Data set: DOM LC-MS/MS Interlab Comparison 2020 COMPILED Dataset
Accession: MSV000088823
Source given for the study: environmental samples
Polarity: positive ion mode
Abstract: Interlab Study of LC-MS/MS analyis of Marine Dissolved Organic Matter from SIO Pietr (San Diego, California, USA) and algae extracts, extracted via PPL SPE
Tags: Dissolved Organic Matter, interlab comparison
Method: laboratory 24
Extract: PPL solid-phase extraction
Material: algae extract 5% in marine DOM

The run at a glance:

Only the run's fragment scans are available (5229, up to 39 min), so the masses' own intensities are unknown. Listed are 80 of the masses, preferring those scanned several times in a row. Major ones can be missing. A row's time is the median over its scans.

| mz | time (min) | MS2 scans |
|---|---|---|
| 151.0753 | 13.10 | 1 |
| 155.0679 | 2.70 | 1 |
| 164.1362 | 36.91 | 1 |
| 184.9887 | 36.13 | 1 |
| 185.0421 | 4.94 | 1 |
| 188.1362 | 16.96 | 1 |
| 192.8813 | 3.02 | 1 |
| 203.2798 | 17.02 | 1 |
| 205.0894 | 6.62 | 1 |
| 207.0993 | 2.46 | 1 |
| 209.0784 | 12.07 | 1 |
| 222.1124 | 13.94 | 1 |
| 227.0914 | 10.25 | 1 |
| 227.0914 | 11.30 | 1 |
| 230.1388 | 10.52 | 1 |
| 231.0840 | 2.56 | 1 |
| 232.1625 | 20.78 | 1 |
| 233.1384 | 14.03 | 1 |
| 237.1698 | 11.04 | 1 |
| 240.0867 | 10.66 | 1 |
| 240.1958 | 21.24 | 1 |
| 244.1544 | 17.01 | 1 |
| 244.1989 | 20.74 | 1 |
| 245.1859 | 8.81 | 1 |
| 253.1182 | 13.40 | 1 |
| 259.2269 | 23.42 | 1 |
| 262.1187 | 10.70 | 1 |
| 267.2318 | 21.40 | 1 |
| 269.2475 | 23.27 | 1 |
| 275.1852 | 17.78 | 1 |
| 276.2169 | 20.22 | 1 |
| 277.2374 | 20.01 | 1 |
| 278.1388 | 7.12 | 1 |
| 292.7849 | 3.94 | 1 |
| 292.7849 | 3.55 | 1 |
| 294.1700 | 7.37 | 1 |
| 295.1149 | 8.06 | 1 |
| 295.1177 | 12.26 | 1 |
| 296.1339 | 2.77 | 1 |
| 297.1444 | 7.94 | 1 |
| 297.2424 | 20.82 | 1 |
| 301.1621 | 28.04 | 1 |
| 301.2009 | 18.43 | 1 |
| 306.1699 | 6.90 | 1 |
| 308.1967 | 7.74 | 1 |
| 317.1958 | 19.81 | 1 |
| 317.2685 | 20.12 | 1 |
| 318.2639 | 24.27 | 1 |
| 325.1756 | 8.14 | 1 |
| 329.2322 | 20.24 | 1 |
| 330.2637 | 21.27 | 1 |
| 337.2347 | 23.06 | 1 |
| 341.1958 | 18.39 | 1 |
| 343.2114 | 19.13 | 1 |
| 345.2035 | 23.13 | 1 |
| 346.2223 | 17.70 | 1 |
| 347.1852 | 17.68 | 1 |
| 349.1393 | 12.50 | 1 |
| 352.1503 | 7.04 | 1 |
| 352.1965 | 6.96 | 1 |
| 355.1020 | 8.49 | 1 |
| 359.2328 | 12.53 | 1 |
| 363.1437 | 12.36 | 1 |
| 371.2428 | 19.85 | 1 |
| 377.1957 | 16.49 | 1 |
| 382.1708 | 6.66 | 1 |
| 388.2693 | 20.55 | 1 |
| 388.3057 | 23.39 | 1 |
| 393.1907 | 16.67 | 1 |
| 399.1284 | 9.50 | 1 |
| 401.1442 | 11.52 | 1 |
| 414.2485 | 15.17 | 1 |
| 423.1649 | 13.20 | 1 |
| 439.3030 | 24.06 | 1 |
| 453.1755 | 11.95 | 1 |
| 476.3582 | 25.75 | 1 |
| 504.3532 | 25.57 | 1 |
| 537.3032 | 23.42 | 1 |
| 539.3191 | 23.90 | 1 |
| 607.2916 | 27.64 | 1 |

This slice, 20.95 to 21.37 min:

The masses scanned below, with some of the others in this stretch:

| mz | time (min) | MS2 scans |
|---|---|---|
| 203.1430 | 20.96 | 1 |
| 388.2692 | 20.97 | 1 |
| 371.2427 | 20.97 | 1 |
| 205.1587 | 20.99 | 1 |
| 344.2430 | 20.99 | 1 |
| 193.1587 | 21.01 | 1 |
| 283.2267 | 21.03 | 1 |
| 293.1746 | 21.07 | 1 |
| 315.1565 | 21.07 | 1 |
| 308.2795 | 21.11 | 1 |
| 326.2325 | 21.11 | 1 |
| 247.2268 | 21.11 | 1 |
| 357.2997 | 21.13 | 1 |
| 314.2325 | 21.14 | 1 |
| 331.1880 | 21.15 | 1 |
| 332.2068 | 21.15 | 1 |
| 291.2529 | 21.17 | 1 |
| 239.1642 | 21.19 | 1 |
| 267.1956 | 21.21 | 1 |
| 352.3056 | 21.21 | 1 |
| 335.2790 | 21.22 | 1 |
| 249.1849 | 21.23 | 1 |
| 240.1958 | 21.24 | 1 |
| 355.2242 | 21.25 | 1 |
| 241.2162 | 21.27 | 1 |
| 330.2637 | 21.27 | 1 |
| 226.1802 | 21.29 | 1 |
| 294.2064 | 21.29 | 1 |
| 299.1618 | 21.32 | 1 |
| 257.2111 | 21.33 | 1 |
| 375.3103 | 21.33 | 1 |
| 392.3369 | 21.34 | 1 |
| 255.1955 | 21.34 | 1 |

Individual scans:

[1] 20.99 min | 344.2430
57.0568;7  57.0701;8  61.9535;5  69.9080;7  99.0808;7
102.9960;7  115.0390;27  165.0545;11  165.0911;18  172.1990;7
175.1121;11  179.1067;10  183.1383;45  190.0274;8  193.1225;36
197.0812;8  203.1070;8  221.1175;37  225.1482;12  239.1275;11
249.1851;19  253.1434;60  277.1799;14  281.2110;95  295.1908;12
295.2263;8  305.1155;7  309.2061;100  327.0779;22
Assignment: Ion C18H34NO5+, likely [M+NH4]+ of C18H30O5; structure open.
Peaks:
  57.0701 C4H9+
  99.0808 C6H11O+
  115.0390 C5H7O3+
  165.0545 C9H9O3+
  165.0911 C10H13O2+
  175.1121 C12H15O+
  179.1067 C11H15O2+
  183.1383 C11H19O2+
  225.1482 C13H21O3+
  249.1851 C16H25O2+
  277.1799 C17H25O3+
  281.2110 C17H29O3+
  295.1908 C17H27O4+
  309.2061 C18H29O4+

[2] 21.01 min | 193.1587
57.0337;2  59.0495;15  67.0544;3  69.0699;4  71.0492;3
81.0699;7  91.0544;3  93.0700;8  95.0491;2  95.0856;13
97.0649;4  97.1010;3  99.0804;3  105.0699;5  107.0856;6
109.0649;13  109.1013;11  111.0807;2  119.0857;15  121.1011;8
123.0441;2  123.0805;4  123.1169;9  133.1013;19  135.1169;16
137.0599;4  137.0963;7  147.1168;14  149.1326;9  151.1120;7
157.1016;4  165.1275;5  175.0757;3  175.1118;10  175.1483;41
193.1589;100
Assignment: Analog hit: 12-Hydroxy lauric acid | O=C(O)CCCCCCCCCCCO | [M+H-2H2O]+ | delta +12.0000 | +C. That gives C13H21O+. The formula is firmer than the structure.
Peaks:
  57.0337 C3H5O+
  59.0495 C3H7O+
  67.0544 C5H7+
  69.0699 C5H9+
  71.0492 C4H7O+
  81.0699 C6H9+
  91.0544 C7H7+
  93.0700 C7H9+
  95.0491 C6H7O+
  95.0856 C7H11+
  97.0649 C6H9O+
  97.1010 C7H13+
  99.0804 C6H11O+
  105.0699 C8H9+
  107.0856 C8H11+
  109.0649 C7H9O+
  109.1013 C8H13+
  111.0807 C7H11O+
  119.0857 C9H11+
  121.1011 C9H13+
  123.0805 C8H11O+
  123.1169 C9H15+
  133.1013 C10H13+
  135.1169 C10H15+
  137.0963 C9H13O+
  147.1168 C11H15+
  149.1326 C11H17+
  151.1120 C10H15O+
  175.1483 C13H19+
  193.1589 C13H21O+ (precursor)

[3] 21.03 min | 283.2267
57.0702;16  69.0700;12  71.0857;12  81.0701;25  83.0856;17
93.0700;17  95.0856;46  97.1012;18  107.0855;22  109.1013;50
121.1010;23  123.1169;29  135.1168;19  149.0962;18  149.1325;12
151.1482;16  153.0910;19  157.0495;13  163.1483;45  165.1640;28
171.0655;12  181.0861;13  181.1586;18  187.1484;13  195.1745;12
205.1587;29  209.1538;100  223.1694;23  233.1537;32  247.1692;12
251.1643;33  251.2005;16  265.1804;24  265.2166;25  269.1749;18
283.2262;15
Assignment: Tentative composition C17H31O3+.
Peaks:
  57.0702 C4H9+
  69.0700 C5H9+
  71.0857 C5H11+
  81.0701 C6H9+
  83.0856 C6H11+
  93.0700 C7H9+
  95.0856 C7H11+
  97.1012 C7H13+
  107.0855 C8H11+
  109.1013 C8H13+
  121.1010 C9H13+
  123.1169 C9H15+
  135.1168 C10H15+
  149.0962 C10H13O+
  149.1325 C11H17+
  151.1482 C11H19+
  153.0910 C9H13O2+
  163.1483 C12H19+
  165.1640 C12H21+
  181.1586 C12H21O+
  187.1484 C14H19+
  195.1745 C13H23O+
  205.1587 C14H21O+
  209.1538 C13H21O2+
  223.1694 C14H23O2+
  251.2005 C16H27O2+
  265.2166 C17H29O2+
  283.2262 C17H31O3+ (precursor)

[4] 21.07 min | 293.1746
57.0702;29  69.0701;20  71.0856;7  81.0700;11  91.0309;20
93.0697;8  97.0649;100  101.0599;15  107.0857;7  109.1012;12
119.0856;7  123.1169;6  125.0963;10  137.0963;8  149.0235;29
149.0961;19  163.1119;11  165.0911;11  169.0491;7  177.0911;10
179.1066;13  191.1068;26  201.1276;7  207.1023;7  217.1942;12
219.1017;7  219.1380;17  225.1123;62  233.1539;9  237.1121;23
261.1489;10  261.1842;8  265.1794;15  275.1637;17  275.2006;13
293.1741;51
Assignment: The ion is C17H25O4+.
Peaks:
  57.0702 C4H9+
  69.0701 C5H9+
  71.0856 C5H11+
  81.0700 C6H9+
  93.0697 C7H9+
  97.0649 C6H9O+
  101.0599 C5H9O2+
  107.0857 C8H11+
  109.1012 C8H13+
  119.0856 C9H11+
  123.1169 C9H15+
  125.0963 C8H13O+
  137.0963 C9H13O+
  149.0235 C8H5O3+
  149.0961 C10H13O+
  163.1119 C11H15O+
  165.0911 C10H13O2+
  169.0491 C8H9O4+
  177.0911 C11H13O2+
  179.1066 C11H15O2+
  191.1068 C12H15O2+
  201.1276 C14H17O+
  207.1023 C12H15O3+
  219.1017 C13H15O3+
  219.1380 C14H19O2+
  225.1123 C12H17O4+
  233.1539 C15H21O2+
  237.1121 C13H17O4+
  261.1489 C16H21O3+
  265.1794 C16H25O3+
  275.1637 C17H23O3+
  293.1741 C17H25O4+ (precursor)

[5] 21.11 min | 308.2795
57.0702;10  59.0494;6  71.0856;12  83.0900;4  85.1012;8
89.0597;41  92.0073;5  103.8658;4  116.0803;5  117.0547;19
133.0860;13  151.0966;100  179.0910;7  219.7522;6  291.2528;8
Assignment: Ion C16H38NO4+, likely [M+NH4]+ of C16H34O4; structure open. Likely class: Organooxygen compounds.
Peaks:
  57.0702 C4H9+
  59.0494 C3H7O+
  71.0856 C5H11+
  85.1012 C6H13+
  117.0547 C5H9O3+
  151.0966 C6H15O4+
  291.2528 C16H35O4+
Structure candidates for C16H34O4 [M+NH4]+, most likely first:
  2-[2-(2-decoxyethoxy)ethoxy]ethanol, CCCCCCCCCCOCCOCCOCCO, p=0.46
  2-[2-(2-decan-2-yloxyethoxy)ethoxy]ethanol, CCCCCCCCC(C)OCCOCCOCCO, p=0.14
  something else, p=0.40

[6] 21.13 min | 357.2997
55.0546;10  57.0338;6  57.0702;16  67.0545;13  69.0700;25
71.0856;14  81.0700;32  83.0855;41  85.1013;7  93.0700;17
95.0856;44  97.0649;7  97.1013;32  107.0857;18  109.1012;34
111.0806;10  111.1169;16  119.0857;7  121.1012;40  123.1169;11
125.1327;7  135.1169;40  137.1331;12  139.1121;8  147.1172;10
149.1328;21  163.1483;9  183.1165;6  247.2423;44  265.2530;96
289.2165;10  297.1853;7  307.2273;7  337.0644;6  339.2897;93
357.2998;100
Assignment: Lipid MG 18:1 (C21H40O4, [M+H]+), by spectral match. Double-bond position and branching are not determined. Belongs to monoacylglycerol.
Peaks:
  55.0546 C4H7+
  57.0338 C3H5O+
  57.0702 C4H9+
  67.0545 C5H7+
  69.0700 C5H9+
  71.0856 C5H11+
  81.0700 C6H9+
  83.0855 C6H11+
  85.1013 C6H13+
  93.0700 C7H9+
  95.0856 C7H11+
  97.0649 C6H9O+
  97.1013 C7H13+
  107.0857 C8H11+
  109.1012 C8H13+
  111.0806 C7H11O+
  111.1169 C8H15+
  121.1012 C9H13+
  123.1169 C9H15+
  125.1327 C9H17+
  135.1169 C10H15+
  137.1331 C10H17+
  139.1121 C9H15O+
  149.1328 C11H17+
  163.1483 C12H19+
  247.2423 C18H31+
  265.2530 C18H33O+
  339.2897 C21H39O3+
  357.2998 C21H41O4+ (precursor)

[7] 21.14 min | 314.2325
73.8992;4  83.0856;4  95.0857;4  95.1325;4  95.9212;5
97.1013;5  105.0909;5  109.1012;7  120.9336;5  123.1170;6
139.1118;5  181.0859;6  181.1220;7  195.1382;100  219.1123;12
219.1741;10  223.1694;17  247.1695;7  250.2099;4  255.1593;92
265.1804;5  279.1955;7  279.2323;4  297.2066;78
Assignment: The ion is C17H32NO4+.
Peaks:
  83.0856 C6H11+
  95.0857 C7H11+
  97.1013 C7H13+
  105.0909 C5H13O2+
  109.1012 C8H13+
  123.1170 C9H15+
  139.1118 C9H15O+
  181.1220 C11H17O2+
  195.1382 C12H19O2+
  219.1741 C15H23O+
  223.1694 C14H23O2+
  247.1695 C16H23O2+
  255.1593 C14H23O4+
  265.1804 C16H25O3+
  279.1955 C17H27O3+
  297.2066 C17H29O4+

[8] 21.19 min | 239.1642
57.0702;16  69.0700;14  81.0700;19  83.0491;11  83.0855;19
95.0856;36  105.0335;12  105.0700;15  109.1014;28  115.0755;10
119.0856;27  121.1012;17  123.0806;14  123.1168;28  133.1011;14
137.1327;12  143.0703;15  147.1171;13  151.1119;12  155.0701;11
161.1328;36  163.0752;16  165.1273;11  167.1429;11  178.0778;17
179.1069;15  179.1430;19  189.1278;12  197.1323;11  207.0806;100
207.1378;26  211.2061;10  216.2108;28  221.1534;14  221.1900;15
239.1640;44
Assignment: The ion is C14H23O3+.
Peaks:
  57.0702 C4H9+
  69.0700 C5H9+
  81.0700 C6H9+
  83.0491 C5H7O+
  83.0855 C6H11+
  95.0856 C7H11+
  105.0335 C7H5O+
  105.0700 C8H9+
  109.1014 C8H13+
  115.0755 C6H11O2+
  119.0856 C9H11+
  121.1012 C9H13+
  123.0806 C8H11O+
  123.1168 C9H15+
  133.1011 C10H13+
  137.1327 C10H17+
  143.0703 C7H11O3+
  147.1171 C11H15+
  151.1119 C10H15O+
  155.0701 C8H11O3+
  161.1328 C12H17+
  165.1273 C11H17O+
  167.1429 C11H19O+
  179.1069 C11H15O2+
  179.1430 C12H19O+
  189.1278 C13H17O+
  207.1378 C13H19O2+
  221.1534 C14H21O2+
  239.1640 C14H23O3+ (precursor)

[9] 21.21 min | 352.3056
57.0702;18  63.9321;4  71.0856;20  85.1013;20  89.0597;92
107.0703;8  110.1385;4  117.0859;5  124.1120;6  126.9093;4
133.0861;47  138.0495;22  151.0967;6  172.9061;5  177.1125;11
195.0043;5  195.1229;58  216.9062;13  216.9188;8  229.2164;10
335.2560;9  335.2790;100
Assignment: Ion C18H42NO5+, likely [M+NH4]+ of C18H38O5; structure open. Likely class: Organooxygen compounds.
Peaks:
  57.0702 C4H9+
  71.0856 C5H11+
  85.1013 C6H13+
  107.0703 C4H11O3+
  151.0967 C6H15O4+
  195.1229 C8H19O5+
  335.2790 C18H39O5+
Structure candidates for C18H38O5 [M+NH4]+, most likely first:
  2-[2-[2-(2-decoxyethoxy)ethoxy]ethoxy]ethanol, CCCCCCCCCCOCCOCCOCCOCCO, p=0.37
  2-[2-[2-[2-(8-methylnonoxy)ethoxy]ethoxy]ethoxy]ethanol, CC(C)CCCCCCCOCCOCCOCCOCCO, p=0.05
  something else, p=0.58

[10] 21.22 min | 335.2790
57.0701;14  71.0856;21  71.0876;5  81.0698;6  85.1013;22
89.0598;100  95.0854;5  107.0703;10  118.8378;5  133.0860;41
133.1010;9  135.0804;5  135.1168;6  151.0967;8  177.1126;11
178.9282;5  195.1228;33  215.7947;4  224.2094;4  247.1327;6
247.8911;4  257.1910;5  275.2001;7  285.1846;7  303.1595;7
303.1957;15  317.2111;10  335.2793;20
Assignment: Elutes with scan 9, and the two masses fit one molecule, C18H38O5, as [M+NH4]+ there and [M+H]+ here. Tentatively 2-[2-[2-(2-decoxyethoxy)ethoxy]ethoxy]ethanol, CCCCCCCCCCOCCOCCOCCOCCO or a related isomer (C18H38O5, [M+H]+).
Peaks:
  57.0701 C4H9+
  71.0856 C5H11+
  81.0698 C6H9+
  85.1013 C6H13+
  95.0854 C7H11+
  107.0703 C4H11O3+
  133.1010 C10H13+
  135.0804 C9H11O+
  135.1168 C10H15+
  151.0967 C6H15O4+
  195.1228 C8H19O5+
  335.2793 C18H39O5+ (precursor)

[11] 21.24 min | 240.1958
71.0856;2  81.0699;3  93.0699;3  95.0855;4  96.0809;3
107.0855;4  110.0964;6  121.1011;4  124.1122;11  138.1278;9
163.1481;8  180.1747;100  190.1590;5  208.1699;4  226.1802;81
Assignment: The ion is C14H26NO2+.
Peaks:
  107.0855 C8H11+
  110.0964 C7H12N+
  121.1011 C9H13+
  124.1122 C8H14N+
  138.1278 C9H16N+
  163.1481 C12H19+
  180.1747 C12H22N+
  190.1590 C13H20N+
  208.1699 C13H22NO+
  226.1802 C13H24NO2+

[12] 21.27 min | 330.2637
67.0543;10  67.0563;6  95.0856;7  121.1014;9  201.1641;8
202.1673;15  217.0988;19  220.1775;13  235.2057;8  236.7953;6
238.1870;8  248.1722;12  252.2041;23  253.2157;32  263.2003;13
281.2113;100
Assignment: The ion is C18H36NO4+.
Peaks:
  67.0543 C5H7+
  95.0856 C7H11+
  121.1014 C9H13+
  201.1641 C15H21+
  235.2057 C16H27O+
  253.2157 C16H29O2+
  263.2003 C17H27O2+
  281.2113 C17H29O3+

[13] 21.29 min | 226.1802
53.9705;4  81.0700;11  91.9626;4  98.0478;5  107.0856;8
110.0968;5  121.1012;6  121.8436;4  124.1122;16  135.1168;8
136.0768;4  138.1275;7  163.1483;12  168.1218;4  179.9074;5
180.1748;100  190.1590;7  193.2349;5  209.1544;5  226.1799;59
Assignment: The ion is C13H24NO2+. May be an in-source fragment.
Peaks:
  81.0700 C6H9+
  107.0856 C8H11+
  110.0968 C7H12N+
  121.1012 C9H13+
  124.1122 C8H14N+
  135.1168 C10H15+
  138.1275 C9H16N+
  163.1483 C12H19+
  180.1748 C12H22N+
  190.1590 C13H20N+
  209.1544 C13H21O2+
  226.1799 C13H24NO2+ (precursor)

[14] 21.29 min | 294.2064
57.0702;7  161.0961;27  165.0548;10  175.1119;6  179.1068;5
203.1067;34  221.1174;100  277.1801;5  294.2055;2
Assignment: The ion is C17H28NO3+. Likely class: Benzene and substituted derivatives.
Peaks:
  57.0702 C4H9+
  161.0961 C11H13O+
  165.0548 C9H9O3+
  175.1119 C12H15O+
  179.1068 C11H15O2+
  221.1174 C13H17O3+
  277.1801 C17H25O3+
  294.2055 C17H28NO3+ (precursor)

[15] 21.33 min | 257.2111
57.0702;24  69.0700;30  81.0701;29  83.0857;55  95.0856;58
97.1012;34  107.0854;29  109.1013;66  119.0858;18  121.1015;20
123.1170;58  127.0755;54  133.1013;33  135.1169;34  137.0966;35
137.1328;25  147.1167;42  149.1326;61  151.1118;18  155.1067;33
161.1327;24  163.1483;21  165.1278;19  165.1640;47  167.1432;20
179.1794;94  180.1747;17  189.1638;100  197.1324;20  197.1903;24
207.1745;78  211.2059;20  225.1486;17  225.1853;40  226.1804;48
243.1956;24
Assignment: The ion is C15H29O3+.
Peaks:
  57.0702 C4H9+
  69.0700 C5H9+
  81.0701 C6H9+
  83.0857 C6H11+
  95.0856 C7H11+
  97.1012 C7H13+
  107.0854 C8H11+
  109.1013 C8H13+
  119.0858 C9H11+
  121.1015 C9H13+
  123.1170 C9H15+
  127.0755 C7H11O2+
  133.1013 C10H13+
  135.1169 C10H15+
  137.0966 C9H13O+
  137.1328 C10H17+
  155.1067 C9H15O2+
  161.1327 C12H17+
  163.1483 C12H19+
  165.1640 C12H21+
  167.1432 C11H19O+
  179.1794 C13H23+
  189.1638 C14H21+
  197.1903 C13H25O+
  207.1745 C14H23O+
  211.2059 C14H27O+
  225.1853 C14H25O2+
  243.1956 C14H27O3+

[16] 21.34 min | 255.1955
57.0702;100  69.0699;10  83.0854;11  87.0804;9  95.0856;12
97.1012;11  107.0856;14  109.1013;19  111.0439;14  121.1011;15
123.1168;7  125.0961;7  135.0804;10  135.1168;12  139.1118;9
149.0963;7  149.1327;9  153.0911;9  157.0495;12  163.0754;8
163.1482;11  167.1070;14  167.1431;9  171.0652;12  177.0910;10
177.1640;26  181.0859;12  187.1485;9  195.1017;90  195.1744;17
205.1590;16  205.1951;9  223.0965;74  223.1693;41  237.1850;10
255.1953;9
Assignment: The ion is C15H27O3+.
Peaks:
  57.0702 C4H9+
  69.0699 C5H9+
  83.0854 C6H11+
  87.0804 C5H11O+
  95.0856 C7H11+
  97.1012 C7H13+
  107.0856 C8H11+
  109.1013 C8H13+
  111.0439 C6H7O2+
  121.1011 C9H13+
  123.1168 C9H15+
  125.0961 C8H13O+
  135.0804 C9H11O+
  135.1168 C10H15+
  139.1118 C9H15O+
  149.1327 C11H17+
  153.0911 C9H13O2+
  163.1482 C12H19+
  167.1070 C10H15O2+
  167.1431 C11H19O+
  177.1640 C13H21+
  187.1485 C14H19+
  195.1744 C13H23O+
  205.1590 C14H21O+
  223.1693 C14H23O2+
  237.1850 C15H25O2+
  255.1953 C15H27O3+ (precursor)

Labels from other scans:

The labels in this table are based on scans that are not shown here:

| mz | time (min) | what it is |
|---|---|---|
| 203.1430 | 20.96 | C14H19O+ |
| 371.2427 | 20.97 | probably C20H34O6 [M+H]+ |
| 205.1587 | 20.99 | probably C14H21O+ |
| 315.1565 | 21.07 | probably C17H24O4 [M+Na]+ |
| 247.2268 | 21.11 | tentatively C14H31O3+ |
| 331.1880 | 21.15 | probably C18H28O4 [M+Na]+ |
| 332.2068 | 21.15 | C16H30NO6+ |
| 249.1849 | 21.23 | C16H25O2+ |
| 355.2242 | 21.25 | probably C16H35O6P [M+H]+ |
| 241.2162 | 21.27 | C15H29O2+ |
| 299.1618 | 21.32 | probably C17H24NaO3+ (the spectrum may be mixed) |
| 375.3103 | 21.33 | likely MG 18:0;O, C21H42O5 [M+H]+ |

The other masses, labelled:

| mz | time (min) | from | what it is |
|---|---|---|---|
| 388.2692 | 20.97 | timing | probably [M+NH4]+ of the molecule that gives 371.2427 (C20H34O6) |
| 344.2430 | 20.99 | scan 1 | probably C18H30O5 [M+NH4]+, in a PEG-type series, so probably a contaminant |
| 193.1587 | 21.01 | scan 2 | C13H21O+ |
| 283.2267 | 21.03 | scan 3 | tentatively C17H31O3+ |
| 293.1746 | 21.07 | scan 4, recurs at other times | C17H25O4+ (perhaps background, or a peak's tail) |
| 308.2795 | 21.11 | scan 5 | probably C16H34O4 [M+NH4]+ |
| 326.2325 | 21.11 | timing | probably [M+NH4]+ of the molecule that gives 331.1880 (C18H28O4) |
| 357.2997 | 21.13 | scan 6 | putatively MG 18:1, C21H40O4 [M+H]+ |
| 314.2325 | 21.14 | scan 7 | C17H32NO4+ |
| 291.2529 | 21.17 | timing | probably [M+H]+ of the molecule that gives 308.2795 (C16H34O4) |
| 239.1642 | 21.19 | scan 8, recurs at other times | C14H23O3+ (perhaps background, or a peak's tail) |
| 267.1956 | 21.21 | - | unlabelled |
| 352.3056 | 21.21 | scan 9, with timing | probably [M+NH4]+ of the molecule that gives 335.2790 (C18H38O5), usually a lab contaminant |
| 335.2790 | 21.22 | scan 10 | tentatively 2-[2-[2-(2-decoxyethoxy)ethoxy]ethoxy]ethanol or an isomer, C18H38O5 [M+H]+, usually a lab contaminant |
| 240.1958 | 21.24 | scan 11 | C14H26NO2+ |
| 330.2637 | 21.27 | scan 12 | C18H36NO4+ |
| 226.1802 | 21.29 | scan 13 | C13H24NO2+ |
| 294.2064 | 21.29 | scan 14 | C17H28NO3+ |
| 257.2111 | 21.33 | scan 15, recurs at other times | C15H29O3+ (perhaps background, or a peak's tail) |
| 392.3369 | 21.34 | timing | probably [M+NH4]+ of the molecule that gives 375.3103 (likely MG 18:0;O) |
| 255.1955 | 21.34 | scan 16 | C15H27O3+ |

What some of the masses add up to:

- At 20.97 min, 2 masses probably come from one molecule, C20H34O6: 371.2427 [M+H]+ and 388.2692 [M+NH4]+.
- At 21.11 min, 2 masses probably come from one molecule, C16H34O4: 308.2795 [M+NH4]+ and 291.2529 [M+H]+.
- At 21.15 min, 2 masses probably come from one molecule, C18H28O4: 331.1880 [M+Na]+ and 326.2325 [M+NH4]+.
- At 21.22 min, 2 masses probably come from one molecule, tentatively 2-[2-[2-(2-decoxyethoxy)ethoxy]ethoxy]ethanol or an isomer (C18H38O5), usually a lab contaminant: 335.2790 [M+H]+ and 352.3056 [M+NH4]+.
- At 21.33 min, 2 masses probably come from one molecule, likely MG 18:0;O (C21H42O5): 375.3103 [M+H]+ and 392.3369 [M+NH4]+.